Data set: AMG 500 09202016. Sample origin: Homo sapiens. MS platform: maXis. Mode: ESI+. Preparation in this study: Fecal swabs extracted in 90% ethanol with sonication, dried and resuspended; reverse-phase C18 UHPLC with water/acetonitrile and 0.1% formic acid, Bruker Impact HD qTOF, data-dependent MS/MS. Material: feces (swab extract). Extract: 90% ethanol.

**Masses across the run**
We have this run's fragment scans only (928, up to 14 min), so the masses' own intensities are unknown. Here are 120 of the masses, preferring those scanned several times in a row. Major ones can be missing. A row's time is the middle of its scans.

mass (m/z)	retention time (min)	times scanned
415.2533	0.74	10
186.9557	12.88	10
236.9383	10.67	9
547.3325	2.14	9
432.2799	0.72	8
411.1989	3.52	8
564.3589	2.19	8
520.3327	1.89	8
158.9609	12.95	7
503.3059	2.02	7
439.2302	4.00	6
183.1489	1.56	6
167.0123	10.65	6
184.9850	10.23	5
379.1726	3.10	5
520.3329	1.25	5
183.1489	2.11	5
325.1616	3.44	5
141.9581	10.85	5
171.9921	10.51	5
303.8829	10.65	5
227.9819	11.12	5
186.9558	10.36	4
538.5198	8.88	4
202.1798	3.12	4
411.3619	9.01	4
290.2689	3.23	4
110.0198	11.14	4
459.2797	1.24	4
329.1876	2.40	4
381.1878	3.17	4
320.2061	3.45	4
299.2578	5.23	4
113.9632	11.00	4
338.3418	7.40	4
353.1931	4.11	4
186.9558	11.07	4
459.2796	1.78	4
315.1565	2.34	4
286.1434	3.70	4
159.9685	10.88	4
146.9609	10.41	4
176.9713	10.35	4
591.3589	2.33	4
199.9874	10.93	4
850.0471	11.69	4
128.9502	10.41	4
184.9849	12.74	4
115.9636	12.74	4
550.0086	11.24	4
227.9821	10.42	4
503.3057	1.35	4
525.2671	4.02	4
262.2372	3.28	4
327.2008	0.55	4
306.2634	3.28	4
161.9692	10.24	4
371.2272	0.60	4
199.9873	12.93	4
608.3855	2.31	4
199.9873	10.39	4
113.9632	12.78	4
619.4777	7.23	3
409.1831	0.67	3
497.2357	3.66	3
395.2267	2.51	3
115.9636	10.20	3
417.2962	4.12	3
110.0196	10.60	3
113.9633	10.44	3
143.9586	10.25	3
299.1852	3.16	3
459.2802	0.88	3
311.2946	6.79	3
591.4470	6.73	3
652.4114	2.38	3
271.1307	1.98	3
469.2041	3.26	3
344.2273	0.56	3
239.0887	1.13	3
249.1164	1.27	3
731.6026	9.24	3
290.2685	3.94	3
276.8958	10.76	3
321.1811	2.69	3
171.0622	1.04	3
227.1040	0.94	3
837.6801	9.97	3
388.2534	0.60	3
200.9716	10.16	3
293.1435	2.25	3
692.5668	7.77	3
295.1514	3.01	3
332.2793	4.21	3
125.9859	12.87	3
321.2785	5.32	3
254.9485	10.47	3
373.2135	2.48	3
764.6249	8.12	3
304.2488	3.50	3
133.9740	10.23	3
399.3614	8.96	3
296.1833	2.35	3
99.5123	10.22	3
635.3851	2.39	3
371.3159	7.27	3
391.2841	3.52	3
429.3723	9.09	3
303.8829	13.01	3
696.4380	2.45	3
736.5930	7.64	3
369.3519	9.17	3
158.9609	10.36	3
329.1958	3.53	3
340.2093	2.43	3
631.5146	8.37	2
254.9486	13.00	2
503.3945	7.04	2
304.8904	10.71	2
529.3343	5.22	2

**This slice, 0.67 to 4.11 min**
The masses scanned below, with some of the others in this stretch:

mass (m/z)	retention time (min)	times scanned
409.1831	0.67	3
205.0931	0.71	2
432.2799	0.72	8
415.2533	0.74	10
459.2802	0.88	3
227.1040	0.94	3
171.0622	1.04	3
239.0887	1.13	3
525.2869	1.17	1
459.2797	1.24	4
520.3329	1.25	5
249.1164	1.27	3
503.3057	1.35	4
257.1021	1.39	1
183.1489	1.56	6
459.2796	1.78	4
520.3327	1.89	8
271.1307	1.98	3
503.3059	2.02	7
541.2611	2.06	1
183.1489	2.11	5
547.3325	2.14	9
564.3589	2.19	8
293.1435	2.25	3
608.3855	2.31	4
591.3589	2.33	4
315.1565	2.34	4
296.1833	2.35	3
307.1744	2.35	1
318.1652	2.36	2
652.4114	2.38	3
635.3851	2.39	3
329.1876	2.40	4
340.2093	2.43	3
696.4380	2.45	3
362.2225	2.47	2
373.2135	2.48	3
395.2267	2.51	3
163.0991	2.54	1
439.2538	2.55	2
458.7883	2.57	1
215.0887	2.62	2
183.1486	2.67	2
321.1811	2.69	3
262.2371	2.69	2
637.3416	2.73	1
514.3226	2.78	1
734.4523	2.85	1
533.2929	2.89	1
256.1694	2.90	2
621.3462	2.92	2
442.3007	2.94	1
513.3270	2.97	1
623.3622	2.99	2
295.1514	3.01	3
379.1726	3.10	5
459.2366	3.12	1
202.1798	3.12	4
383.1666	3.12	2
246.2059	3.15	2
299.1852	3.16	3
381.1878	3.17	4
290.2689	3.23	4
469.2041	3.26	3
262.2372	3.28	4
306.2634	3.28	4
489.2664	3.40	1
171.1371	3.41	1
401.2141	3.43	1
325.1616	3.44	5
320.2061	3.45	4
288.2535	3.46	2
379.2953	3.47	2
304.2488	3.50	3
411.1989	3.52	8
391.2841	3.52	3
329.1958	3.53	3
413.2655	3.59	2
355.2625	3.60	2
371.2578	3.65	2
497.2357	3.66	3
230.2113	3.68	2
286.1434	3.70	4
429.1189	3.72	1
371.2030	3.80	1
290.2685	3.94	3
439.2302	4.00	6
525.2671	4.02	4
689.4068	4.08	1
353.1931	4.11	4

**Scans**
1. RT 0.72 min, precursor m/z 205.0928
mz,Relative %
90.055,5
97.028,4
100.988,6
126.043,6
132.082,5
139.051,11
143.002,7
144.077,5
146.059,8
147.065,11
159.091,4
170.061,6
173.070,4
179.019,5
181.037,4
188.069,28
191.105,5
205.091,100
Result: Low-mass fragments fit 90.055 C3H8NO2+.

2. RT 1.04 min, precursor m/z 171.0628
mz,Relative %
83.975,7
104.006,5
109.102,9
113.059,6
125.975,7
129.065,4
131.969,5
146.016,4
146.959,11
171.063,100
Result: Composition C6H12NaO4+; not identified further. This ion alone may not settle the call.

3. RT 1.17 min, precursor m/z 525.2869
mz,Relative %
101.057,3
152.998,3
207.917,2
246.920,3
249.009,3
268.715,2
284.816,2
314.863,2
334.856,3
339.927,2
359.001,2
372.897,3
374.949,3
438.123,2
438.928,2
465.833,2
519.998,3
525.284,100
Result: Composition C22H46NaO12+; not identified further. This ion alone may not settle the call.

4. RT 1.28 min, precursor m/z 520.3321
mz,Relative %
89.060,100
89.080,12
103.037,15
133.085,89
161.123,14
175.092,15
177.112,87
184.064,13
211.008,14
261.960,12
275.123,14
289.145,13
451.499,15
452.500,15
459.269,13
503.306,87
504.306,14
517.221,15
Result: [M+NH4]+ of C22H46O12, probably undecaethylene glycol, OCCOCCOCCOCCOCCOCCOCCOCCOCCOCCOCCO. Likely class: Organooxygen compounds.
Peak formulas, by exact mass:
- 89.060: C4H9O2+
- 133.085: C6H13O3+
- 177.112: C8H17O4+
- 211.008: C5H7O9+
- 503.306: C22H47O12+ loss of NH3
Possible structures for C22H46O12 [M+NH4]+ (probability):
- undecaethylene glycol, OCCOCCOCCOCCOCCOCCOCCOCCOCCOCCOCCO 0.83
- something else 0.17

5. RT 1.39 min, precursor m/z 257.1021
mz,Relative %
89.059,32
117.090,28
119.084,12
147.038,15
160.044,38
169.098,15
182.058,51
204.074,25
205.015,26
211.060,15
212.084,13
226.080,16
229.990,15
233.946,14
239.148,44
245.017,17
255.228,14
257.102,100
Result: Mass differences fit C2H6O to 211.060. Low-mass fragments fit 89.059 C4H9O2+.

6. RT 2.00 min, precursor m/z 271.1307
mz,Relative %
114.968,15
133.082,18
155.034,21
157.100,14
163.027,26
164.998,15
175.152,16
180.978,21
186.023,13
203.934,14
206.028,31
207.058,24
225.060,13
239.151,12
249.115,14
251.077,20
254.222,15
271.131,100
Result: Best ion formula, uncertain: C15H20NaO3+. A better scan would help confirm this. Much of the strong signal is not assigned to this ion.

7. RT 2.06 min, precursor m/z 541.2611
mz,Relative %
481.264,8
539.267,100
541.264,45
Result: Best ion formula, uncertain: C22H46KO12+. This ion alone may not settle the call. Much of the strong signal is not assigned to this ion.

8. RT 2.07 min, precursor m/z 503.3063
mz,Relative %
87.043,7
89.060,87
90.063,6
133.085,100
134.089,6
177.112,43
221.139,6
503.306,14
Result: C22H46O12, seen as [M+H]+. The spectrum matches undecaethylene glycol, OCCOCCOCCOCCOCCOCCOCCOCCOCCOCCOCCO (MSI level 2). Belongs to Organic oxygen compounds / Organooxygen compounds.
Peak formulas, by exact mass:
- 87.043: C4H7O2+
- 89.060: C4H9O2+
- 133.085: C6H13O3+
- 177.112: C8H17O4+
- 221.139: C10H21O5+
- 503.306: C22H47O12+ (precursor)

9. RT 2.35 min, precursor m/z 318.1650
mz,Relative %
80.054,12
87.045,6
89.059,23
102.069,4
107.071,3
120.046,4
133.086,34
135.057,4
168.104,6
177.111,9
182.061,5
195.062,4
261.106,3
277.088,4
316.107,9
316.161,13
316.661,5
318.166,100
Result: Low-mass fragments fit 133.086 C6H13O3+, 107.071 C4H11O3+, 89.059 C4H9O2+.

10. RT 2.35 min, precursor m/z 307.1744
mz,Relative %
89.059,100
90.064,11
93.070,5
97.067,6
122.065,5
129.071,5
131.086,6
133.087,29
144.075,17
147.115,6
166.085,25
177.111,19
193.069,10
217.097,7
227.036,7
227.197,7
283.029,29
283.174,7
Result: Tentative formulas, best first: C14H27O7+ 0.16. Low-mass fragments fit 144.075 C5H10N3O2+, 93.070 C7H9+, 89.059 C4H9O2+.

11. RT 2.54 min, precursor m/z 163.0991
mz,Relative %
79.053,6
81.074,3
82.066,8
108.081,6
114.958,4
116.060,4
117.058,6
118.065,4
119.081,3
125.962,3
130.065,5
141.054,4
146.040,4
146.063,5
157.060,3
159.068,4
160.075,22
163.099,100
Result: Low-mass fragments fit 118.065 C8H8N+, 108.081 C7H10N+.

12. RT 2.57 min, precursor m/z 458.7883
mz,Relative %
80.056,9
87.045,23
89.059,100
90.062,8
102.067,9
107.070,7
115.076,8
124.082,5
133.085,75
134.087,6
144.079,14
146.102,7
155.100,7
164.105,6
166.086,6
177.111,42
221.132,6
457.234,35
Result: Low-mass fragments fit 115.076 C6H11O2+, 107.070 C4H11O3+, 89.059 C4H9O2+, 87.045 C4H7O2+.

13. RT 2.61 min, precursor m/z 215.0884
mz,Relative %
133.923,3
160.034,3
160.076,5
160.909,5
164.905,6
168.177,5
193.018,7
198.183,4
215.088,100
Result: Best ion formula, uncertain: C8H16NaO5+. This ion alone may not settle the call.

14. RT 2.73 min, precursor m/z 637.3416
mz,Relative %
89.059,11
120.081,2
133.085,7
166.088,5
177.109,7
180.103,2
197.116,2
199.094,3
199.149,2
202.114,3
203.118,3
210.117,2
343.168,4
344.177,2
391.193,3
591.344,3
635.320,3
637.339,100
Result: Low-mass fragments fit 120.081 C8H10N+, 89.059 C4H9O2+.

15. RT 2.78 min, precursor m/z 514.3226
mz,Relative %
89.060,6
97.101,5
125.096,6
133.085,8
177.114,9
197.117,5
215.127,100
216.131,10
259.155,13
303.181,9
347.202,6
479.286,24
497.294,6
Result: Ion C23H48NO11+, likely [M+NH4]+ of C23H44O11; structure open.
Peak formulas, by exact mass:
- 89.060: C4H9O2+
- 97.101: C7H13+
- 125.096: C8H13O+
- 133.085: C6H13O3+
- 197.117: C11H17O3+
- 215.127: C11H19O4+
- 259.155: C16H21NO2+•
- 479.286: C23H43O10+ loss of H2O + NH3
- 497.294: C23H45O11+ loss of NH3

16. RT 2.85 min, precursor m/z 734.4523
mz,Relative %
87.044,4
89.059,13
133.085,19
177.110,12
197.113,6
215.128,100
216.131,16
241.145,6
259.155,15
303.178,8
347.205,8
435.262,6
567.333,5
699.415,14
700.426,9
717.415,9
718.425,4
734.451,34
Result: Ion C33H68NO16+, likely [M+NH4]+ of C33H64O16; structure open.
Peak formulas, by exact mass:
- 87.044: C4H7O2+
- 89.059: C4H9O2+
- 133.085: C6H13O3+
- 215.128: C11H19O4+
- 259.155: C16H21NO2+•
- 303.178: C15H27O6+
- 347.205: C17H31O7+
- 699.415: C33H63O15+ loss of H2O + NH3
- 734.451: C33H68NO16+ (precursor)

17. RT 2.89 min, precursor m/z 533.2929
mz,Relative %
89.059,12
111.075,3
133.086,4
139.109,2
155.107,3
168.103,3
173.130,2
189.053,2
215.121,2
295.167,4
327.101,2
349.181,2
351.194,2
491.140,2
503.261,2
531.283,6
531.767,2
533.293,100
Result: Best ion formula, uncertain: C26H45O11+. A better scan would help confirm this.

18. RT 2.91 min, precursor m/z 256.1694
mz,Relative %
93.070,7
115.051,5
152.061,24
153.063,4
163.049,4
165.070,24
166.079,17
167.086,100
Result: Tentative formulas, best first: C17H22NO+ 0.90. If right, neutral C17H21NO, [M+H]+. Assuming C17H22NO+: peaks explained: 167.086 C13H11+, 93.070 C7H9+.

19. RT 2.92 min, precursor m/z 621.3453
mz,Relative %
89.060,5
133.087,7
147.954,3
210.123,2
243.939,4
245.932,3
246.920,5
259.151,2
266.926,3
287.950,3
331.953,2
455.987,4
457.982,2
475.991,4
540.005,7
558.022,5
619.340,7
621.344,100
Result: Low-mass fragments fit 89.060 C4H9O2+.

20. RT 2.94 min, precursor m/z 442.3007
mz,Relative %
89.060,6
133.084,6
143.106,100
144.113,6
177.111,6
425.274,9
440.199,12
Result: [M+NH4]+ of C20H40O9, probably CCCCCC(=O)OCCOCCOCCOCCOCCOCCOCCO.
Peak formulas, by exact mass:
- 89.060: C4H9O2+
- 133.084: C6H13O3+
- 143.106: C8H15O2+
- 177.111: C8H17O4+
- 425.274: C20H41O9+ loss of NH3
Possible structures for C20H40O9 [M+NH4]+ (probability):
- CCCCCC(=O)OCCOCCOCCOCCOCCOCCOCCO 0.71
- something else 0.29

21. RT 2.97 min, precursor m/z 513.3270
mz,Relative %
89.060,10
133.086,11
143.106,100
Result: Tentatively CCCCCC(=O)OCCOCCOCCOCCOCCOCCOCCOCCOCCO (C24H48O11, [M+H]+).
Peak formulas, by exact mass:
- 89.060: C4H9O2+
- 133.086: C6H13O3+
- 143.106: C8H15O2+
Possible structures for C24H48O11 [M+H]+ (probability):
- CCCCCC(=O)OCCOCCOCCOCCOCCOCCOCCOCCOCCO 0.56
- something else 0.44

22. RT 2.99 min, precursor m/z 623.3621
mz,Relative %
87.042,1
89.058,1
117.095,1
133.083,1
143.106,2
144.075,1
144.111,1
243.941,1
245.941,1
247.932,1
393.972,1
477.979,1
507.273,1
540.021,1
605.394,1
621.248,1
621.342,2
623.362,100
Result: Best ion formula, uncertain: C30H55O13+. A better scan would help confirm this.

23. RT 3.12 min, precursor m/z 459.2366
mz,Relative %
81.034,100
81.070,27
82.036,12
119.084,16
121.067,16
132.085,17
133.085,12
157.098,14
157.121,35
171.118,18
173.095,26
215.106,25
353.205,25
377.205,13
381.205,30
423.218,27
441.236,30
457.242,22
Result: Best ion formula, uncertain: C26H35O7+.
Peak formulas, by exact mass:
- 81.034: C5H5O+
- 81.070: C6H9+
- 157.121: C9H17O2+
- 173.095: C12H13O+
- 215.106: C14H15O2+
- 381.205: C24H29O4+ loss of C2H6O3
- 423.218: C26H31O5+ loss of 2 H2O
Possible structures for C26H34O7 [M+H]+ (probability):
- C=CCC1(COC)CC(C(=O)OC)C2(C)CCC3C(=O)OC(c4ccoc4)CC3(C)C2C1=O 0.14
- something else 0.86

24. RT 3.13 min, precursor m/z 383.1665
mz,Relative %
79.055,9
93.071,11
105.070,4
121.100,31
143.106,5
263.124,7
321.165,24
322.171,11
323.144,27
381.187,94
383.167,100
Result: Ion C17H28NaO8+, likely [M+Na]+ of C17H28O8; structure open.

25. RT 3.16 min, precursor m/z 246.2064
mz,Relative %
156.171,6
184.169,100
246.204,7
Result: Ion C13H28NO3+, likely [M+H]+ of C13H27NO3; structure open.
Peak formulas, by exact mass:
- 184.169: C11H22NO+ loss of C2H6O2
- 246.204: C13H28NO3+ (precursor)

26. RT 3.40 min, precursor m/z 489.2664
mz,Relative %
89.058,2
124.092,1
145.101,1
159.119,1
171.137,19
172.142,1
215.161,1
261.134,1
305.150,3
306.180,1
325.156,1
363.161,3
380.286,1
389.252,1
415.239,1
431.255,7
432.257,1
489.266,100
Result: Best ion formula, uncertain: C22H42NaO10+. A better scan would help confirm this.
Peak formulas, by exact mass:
- 145.101: C11H13+
- 171.137: C10H19O2+
- 261.134: C12H21O6+
- 489.266: C22H42NaO10+ (precursor)
Possible structures for C22H42O10 [M+Na]+ (probability):
- CCCCCCCC(=O)OCCOCCOCCOCCOCCOCCOCC(=O)O 0.11
- CCCCC(CC)C(=O)OCCOCCOCCOCCOCCOCCOCC(=O)O 0.05
- something else 0.84

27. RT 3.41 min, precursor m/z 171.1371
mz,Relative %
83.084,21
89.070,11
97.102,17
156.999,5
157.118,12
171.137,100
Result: Best ion formula, uncertain: C10H19O2+. Possibly formed in the source.

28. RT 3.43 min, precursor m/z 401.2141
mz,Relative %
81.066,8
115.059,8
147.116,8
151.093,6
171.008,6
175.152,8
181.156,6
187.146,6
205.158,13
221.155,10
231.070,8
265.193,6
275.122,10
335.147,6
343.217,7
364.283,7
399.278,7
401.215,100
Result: Composition C18H34NaO8+; not identified further. A better scan would help confirm this.

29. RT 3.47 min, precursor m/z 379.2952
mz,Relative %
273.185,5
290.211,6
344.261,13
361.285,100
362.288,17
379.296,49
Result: Ion C22H39N2O3+, likely [M+H]+ of C22H38N2O3; structure open.
Peak formulas, by exact mass:
- 290.211: C18H28NO2+ loss of C4H11NO
- 361.285: C22H37N2O2+ loss of H2O
- 379.296: C22H39N2O3+ (precursor)

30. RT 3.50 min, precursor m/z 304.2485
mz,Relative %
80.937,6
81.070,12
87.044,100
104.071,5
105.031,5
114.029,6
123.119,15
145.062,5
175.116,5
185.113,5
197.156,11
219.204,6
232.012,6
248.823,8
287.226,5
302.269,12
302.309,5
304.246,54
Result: Best ion formula, uncertain: C16H34NO4+.
Peak formulas, by exact mass:
- 81.070: C6H9+
- 87.044: C4H7O2+
- 104.071: C4H10NO2+
- 304.246: C16H34NO4+ (precursor)

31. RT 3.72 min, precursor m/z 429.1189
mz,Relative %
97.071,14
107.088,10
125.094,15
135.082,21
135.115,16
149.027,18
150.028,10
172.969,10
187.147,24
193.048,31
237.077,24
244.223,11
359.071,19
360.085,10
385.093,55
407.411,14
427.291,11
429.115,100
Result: Best ion formula, uncertain: C22H21O9+. A better scan would help confirm this.

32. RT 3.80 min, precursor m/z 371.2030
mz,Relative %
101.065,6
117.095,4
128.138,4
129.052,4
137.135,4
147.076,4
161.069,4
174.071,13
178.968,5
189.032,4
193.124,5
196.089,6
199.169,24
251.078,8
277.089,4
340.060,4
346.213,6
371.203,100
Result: Low-mass fragments fit 147.076 C5H11N2O3+.

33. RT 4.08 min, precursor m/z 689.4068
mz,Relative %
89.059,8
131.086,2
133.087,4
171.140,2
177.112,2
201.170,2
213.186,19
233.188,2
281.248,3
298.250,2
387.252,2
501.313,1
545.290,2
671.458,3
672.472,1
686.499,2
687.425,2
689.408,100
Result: Low-mass fragments fit 89.059 C4H9O2+.

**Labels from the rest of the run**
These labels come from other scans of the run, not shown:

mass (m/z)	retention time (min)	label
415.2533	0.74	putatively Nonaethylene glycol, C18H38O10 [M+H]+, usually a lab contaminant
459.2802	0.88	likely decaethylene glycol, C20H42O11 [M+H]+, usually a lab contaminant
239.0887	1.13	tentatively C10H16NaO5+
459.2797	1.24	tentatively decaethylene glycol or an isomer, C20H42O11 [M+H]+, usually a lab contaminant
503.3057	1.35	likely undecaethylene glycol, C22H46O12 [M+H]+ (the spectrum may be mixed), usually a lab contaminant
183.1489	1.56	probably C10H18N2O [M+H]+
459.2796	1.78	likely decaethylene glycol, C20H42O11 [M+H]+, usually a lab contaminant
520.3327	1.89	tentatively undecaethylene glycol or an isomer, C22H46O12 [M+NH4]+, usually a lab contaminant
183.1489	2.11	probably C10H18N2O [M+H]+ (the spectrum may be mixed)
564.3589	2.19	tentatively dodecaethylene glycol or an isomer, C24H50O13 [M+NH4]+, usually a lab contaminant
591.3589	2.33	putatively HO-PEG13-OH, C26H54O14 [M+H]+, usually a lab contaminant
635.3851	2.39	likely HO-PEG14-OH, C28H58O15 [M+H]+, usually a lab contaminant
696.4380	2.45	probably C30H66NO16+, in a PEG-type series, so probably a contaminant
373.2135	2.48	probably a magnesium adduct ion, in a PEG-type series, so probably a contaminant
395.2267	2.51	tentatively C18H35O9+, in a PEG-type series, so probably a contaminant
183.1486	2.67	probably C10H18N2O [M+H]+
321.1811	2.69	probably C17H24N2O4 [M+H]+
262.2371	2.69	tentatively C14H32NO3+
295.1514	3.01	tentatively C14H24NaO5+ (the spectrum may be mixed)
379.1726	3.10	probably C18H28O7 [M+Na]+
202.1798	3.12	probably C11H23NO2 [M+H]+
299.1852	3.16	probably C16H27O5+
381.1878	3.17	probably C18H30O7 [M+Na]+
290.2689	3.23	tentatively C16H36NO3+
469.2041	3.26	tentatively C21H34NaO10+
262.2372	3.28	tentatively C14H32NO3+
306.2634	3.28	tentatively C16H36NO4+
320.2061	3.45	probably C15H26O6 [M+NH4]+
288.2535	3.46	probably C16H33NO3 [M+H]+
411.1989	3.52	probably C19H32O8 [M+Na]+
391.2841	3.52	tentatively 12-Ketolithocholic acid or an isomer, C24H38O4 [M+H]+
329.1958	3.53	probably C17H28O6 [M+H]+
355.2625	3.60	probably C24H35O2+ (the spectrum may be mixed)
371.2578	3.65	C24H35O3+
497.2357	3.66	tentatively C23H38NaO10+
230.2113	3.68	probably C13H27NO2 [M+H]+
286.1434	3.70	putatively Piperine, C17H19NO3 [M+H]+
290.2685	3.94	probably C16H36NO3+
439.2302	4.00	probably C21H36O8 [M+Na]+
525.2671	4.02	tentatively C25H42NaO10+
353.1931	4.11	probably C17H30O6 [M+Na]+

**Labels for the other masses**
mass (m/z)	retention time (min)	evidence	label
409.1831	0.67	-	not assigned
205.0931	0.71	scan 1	not assigned
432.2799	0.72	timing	probably [M+NH4]+ of the molecule that gives 415.2533 (putatively Nonaethylene glycol), usually a lab contaminant
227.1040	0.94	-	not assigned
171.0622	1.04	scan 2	probably C6H12NaO4+
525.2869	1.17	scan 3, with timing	probably [M+Na]+ of the molecule that gives 520.3329 (likely undecaethylene glycol), usually a lab contaminant
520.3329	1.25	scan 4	likely undecaethylene glycol, C22H46O12 [M+NH4]+, usually a lab contaminant
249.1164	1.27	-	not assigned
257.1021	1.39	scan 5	not assigned
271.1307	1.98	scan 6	tentatively C15H20NaO3+ (the spectrum may be mixed)
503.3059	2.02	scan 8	putatively undecaethylene glycol, C22H46O12 [M+H]+, usually a lab contaminant
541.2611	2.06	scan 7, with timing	probably [M+K]+ of the molecule that gives 503.3059 (putatively undecaethylene glycol), usually a lab contaminant
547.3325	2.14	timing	probably [M+H]+ of the molecule that gives 564.3589 (tentatively dodecaethylene glycol or an isomer), usually a lab contaminant
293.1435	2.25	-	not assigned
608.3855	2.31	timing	probably [M+NH4]+ of the molecule that gives 591.3589 (putatively HO-PEG13-OH), usually a lab contaminant
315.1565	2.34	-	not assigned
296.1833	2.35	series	probably an ethoxylated polymer, one of a series with steps of C2H4O
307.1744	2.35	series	probably an ethoxylated polymer, one of a series with steps of C2H4O
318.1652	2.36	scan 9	not assigned
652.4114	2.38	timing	probably [M+NH4]+ of the molecule that gives 635.3851 (likely HO-PEG14-OH), usually a lab contaminant
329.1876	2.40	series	probably an ethoxylated polymer, one of a series with steps of C2H4O
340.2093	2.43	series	probably an ethoxylated polymer, one of a series with steps of C2H4O
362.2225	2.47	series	probably an ethoxylated polymer, one of a series with steps of C2H4O
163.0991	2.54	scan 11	not assigned
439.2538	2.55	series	probably an ethoxylated polymer, one of a series with steps of C2H4O
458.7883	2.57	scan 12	not assigned
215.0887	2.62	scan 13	tentatively C8H16NaO5+
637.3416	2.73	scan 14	not assigned
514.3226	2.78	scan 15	probably C23H44O11 [M+NH4]+
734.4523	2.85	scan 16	probably C33H64O16 [M+NH4]+
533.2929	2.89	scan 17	tentatively C26H45O11+
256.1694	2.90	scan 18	not assigned
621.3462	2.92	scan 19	not assigned
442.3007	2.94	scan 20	likely CCCCCC(=O)OCCOCCOCCOCCOCCOCCOCCO, C20H40O9 [M+NH4]+, usually a lab contaminant
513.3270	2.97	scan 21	tentatively CCCCCC(=O)OCCOCCOCCOCCOCCOCCOCCOCCOCCO, C24H48O11 [M+H]+, usually a lab contaminant
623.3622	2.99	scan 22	tentatively C30H55O13+
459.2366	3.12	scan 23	tentatively C26H35O7+
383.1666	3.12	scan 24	probably C17H28O8 [M+Na]+
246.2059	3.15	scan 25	probably C13H27NO3 [M+H]+
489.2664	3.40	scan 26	tentatively C22H42NaO10+
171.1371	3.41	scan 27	tentatively C10H19O2+
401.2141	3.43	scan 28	probably C18H34NaO8+
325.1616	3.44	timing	probably [M+Na]+ of the molecule that gives 320.2061 (C15H26O6)
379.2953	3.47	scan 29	probably C22H38N2O3 [M+H]+
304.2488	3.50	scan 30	tentatively C16H34NO4+
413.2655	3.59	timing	probably [M+Na]+ of the molecule that gives 391.2841 (tentatively 12-Ketolithocholic acid or an isomer)
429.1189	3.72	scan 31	tentatively C22H21O9+
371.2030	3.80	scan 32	not assigned
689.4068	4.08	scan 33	not assigned

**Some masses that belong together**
- At 0.74 min, 2 masses probably come from one molecule, putatively Nonaethylene glycol (C18H38O10), usually a lab contaminant: 415.2533 [M+H]+ and 432.2799 [M+NH4]+.
- At 1.25 min, 2 masses probably come from one molecule, likely undecaethylene glycol (C22H46O12), usually a lab contaminant: 520.3329 [M+NH4]+ and 525.2869 [M+Na]+.
- At 2.02 min, 2 masses probably come from one molecule, putatively undecaethylene glycol (C22H46O12), usually a lab contaminant: 503.3059 [M+H]+ and 541.2611 [M+K]+.
- At 2.19 min, 2 masses probably come from one molecule, tentatively dodecaethylene glycol or an isomer (C24H50O13), usually a lab contaminant: 564.3589 [M+NH4]+ and 547.3325 [M+H]+.
- At 2.33 min, 2 masses probably come from one molecule, putatively HO-PEG13-OH (C26H54O14), usually a lab contaminant: 591.3589 [M+H]+ and 608.3855 [M+NH4]+.
- At 2.39 min, 2 masses probably come from one molecule, likely HO-PEG14-OH (C28H58O15), usually a lab contaminant: 635.3851 [M+H]+ and 652.4114 [M+NH4]+.
- At 3.45 min, 2 masses probably come from one molecule, C15H26O6: 320.2061 [M+NH4]+ and 325.1616 [M+Na]+.
- At 3.52 min, 2 masses probably come from one molecule, tentatively 12-Ketolithocholic acid or an isomer (C24H38O4): 391.2841 [M+H]+ and 413.2655 [M+Na]+.